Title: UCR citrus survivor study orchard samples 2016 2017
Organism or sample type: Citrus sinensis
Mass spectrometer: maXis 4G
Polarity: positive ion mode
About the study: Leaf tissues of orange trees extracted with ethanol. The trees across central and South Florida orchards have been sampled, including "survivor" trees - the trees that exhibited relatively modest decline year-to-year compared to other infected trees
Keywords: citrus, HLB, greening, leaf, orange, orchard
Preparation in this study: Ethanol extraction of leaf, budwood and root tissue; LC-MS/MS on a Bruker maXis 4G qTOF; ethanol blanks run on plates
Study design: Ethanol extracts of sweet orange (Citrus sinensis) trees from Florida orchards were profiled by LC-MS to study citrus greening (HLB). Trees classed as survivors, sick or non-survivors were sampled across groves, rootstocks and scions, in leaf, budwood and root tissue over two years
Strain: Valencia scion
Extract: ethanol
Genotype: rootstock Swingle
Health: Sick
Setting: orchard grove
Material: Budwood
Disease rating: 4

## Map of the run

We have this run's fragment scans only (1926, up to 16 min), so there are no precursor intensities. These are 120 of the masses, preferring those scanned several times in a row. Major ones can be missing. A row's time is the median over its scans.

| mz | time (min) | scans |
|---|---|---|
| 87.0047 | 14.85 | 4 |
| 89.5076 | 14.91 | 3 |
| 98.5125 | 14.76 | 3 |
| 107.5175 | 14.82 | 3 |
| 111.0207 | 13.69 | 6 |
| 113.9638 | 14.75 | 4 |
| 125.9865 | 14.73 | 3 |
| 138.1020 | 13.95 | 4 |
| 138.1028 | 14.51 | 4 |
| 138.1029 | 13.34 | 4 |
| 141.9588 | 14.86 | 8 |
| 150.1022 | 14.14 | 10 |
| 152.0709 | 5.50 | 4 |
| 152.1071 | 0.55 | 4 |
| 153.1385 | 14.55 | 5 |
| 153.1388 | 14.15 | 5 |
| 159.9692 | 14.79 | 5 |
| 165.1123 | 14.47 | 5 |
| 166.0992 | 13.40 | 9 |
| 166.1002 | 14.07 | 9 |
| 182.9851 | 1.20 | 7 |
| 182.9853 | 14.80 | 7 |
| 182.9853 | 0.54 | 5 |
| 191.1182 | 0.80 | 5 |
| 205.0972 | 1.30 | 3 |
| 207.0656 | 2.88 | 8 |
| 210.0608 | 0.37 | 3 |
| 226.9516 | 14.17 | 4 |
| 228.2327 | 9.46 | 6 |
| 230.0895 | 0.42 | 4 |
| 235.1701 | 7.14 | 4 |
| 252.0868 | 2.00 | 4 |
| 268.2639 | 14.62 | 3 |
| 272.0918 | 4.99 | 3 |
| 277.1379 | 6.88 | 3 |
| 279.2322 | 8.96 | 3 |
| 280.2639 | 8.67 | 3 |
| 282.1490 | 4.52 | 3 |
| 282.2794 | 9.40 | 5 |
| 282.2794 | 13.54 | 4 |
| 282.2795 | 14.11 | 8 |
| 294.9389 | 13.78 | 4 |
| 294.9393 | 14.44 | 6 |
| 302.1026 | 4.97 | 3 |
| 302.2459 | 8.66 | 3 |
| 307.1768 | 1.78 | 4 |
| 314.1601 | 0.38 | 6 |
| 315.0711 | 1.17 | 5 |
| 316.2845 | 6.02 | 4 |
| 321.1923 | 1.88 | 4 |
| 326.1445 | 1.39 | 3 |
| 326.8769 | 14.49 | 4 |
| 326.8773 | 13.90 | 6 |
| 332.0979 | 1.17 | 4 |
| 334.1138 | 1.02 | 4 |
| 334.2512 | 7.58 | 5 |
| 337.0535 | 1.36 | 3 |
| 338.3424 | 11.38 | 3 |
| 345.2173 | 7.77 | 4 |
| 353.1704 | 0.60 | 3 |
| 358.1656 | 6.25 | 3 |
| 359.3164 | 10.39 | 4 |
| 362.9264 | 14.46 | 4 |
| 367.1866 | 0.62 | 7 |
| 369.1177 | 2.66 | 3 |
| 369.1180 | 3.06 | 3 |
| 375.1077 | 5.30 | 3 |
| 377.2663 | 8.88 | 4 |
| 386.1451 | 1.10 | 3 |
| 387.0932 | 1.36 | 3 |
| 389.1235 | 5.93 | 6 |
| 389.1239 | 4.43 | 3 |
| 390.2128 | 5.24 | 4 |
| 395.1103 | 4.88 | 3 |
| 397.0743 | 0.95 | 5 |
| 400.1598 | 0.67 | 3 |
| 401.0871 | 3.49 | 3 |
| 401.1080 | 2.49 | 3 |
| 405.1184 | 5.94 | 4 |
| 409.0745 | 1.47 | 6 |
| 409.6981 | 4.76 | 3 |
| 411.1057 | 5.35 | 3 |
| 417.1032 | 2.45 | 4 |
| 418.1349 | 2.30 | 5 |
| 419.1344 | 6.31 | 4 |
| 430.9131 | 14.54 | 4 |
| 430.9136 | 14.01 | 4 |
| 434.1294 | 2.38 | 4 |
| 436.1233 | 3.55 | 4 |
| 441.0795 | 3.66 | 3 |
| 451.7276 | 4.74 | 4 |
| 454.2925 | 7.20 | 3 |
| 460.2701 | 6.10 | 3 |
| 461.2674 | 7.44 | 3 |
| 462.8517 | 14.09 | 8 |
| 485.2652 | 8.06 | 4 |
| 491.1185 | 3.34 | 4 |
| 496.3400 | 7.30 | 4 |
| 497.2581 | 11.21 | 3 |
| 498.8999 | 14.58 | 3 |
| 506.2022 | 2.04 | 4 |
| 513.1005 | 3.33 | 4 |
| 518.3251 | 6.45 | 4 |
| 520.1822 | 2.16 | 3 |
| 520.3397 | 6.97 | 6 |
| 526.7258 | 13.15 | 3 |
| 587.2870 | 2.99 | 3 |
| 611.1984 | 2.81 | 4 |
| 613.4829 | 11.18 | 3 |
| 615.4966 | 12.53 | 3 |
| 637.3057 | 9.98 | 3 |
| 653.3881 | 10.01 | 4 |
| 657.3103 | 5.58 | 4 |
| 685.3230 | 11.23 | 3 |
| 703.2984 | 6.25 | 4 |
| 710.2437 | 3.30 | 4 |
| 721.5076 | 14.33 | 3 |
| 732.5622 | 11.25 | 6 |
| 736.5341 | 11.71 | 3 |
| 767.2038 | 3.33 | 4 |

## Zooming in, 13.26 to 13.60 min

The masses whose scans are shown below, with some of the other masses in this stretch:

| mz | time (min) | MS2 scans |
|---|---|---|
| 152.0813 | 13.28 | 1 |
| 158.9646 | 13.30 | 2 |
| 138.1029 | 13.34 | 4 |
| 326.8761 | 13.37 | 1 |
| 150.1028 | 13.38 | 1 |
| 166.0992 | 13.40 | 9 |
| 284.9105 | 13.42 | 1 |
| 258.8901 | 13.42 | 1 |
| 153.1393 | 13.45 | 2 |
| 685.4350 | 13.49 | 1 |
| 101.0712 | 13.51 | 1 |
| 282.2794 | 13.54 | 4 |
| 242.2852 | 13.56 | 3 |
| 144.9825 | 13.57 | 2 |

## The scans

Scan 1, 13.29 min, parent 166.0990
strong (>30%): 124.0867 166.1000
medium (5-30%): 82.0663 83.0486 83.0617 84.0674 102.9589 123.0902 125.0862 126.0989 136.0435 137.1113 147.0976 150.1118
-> By mass alone: 83.0617 C4H7N2+, 82.0663 C5H8N+.

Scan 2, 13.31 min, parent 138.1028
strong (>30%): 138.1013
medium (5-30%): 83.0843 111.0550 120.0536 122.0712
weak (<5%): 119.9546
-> Likely formula C7H11N3 ([M+H]+, ion C7H12N3+).

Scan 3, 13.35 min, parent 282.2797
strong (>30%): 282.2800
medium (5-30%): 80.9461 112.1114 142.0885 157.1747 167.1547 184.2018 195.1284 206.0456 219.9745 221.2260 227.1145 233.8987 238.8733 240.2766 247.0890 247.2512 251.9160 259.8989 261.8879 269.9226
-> Composition C18H36NO+; not identified further. This scan alone may not settle the call. Much of the strong signal is not assigned to this ion.

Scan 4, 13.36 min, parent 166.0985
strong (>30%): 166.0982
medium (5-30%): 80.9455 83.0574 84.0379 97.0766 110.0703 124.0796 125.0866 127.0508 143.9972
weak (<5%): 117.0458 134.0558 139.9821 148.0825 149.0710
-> Best ion formula, uncertain: C8H12N3O+. This scan alone may not settle the call.

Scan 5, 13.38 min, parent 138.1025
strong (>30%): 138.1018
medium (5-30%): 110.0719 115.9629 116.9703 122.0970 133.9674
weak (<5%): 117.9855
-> Best ion formula, uncertain: C7H12N3+. This scan alone may not settle the call.

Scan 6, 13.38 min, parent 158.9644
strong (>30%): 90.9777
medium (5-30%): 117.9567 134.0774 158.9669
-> Reads as salt cluster ion. This scan alone may not settle the call.

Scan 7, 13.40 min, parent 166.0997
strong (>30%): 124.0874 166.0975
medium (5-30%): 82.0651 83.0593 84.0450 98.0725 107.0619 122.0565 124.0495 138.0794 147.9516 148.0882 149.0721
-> By mass alone: 84.0450 C4H6NO+.

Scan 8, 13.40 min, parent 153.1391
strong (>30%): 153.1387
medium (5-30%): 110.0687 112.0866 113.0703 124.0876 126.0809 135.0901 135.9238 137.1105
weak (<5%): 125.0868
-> Best ion formula, uncertain: C9H17N2+. This scan alone may not settle the call.

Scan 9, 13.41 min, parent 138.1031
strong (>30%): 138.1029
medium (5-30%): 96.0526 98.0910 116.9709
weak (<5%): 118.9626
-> Best ion formula, uncertain: C7H12N3+.

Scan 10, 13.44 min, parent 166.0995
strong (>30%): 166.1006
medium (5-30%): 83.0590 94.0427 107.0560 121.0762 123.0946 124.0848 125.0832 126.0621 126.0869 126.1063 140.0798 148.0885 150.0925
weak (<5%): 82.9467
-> Precursor loses H2O to 148.0885, HNCO to 123.0946.

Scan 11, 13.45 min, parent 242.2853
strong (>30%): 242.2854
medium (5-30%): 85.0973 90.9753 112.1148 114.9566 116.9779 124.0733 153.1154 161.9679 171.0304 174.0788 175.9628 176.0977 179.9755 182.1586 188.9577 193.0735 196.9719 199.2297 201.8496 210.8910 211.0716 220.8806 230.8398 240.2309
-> Best ion formula, uncertain: C16H36N+.

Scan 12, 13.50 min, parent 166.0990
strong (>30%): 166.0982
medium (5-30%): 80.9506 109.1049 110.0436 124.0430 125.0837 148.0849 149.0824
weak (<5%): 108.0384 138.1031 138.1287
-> Best ion formula, uncertain: C8H12N3O+. This scan alone may not settle the call.

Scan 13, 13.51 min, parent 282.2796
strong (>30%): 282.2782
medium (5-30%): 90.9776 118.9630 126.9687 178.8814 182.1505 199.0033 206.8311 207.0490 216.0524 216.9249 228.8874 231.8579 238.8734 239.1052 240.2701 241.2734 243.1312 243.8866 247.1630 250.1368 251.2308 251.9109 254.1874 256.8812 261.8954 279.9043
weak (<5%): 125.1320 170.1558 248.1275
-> Best ion formula, uncertain: C18H36NO+.

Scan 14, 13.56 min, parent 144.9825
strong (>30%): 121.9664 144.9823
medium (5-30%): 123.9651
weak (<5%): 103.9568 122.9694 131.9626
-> Reads as inorganic or metal-containing ion.

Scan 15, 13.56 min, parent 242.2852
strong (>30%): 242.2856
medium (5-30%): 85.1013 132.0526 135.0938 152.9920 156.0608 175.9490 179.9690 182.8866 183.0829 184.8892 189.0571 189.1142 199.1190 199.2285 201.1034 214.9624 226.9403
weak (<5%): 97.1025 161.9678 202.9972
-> Best ion formula, uncertain: C16H36N+.

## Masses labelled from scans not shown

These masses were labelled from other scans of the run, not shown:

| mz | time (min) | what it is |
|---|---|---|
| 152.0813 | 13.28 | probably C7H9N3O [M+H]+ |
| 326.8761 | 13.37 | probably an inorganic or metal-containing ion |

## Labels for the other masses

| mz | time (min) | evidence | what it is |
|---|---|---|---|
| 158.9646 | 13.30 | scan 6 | probably a salt cluster ion |
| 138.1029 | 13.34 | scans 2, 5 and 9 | probably C7H11N3 [M+H]+ |
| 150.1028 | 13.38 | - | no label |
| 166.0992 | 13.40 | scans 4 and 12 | tentatively C8H12N3O+ |
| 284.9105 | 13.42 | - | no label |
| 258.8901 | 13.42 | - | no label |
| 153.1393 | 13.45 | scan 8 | tentatively C9H17N2+ |
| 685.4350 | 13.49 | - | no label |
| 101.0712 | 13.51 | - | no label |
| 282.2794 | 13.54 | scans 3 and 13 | probably C18H36NO+ (the spectrum may be mixed) |
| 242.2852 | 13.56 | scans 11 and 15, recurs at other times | tentatively C16H36N+ (perhaps background, or a peak's tail) |
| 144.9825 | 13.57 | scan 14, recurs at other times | probably an inorganic or metal-containing ion (perhaps background, or a peak's tail) |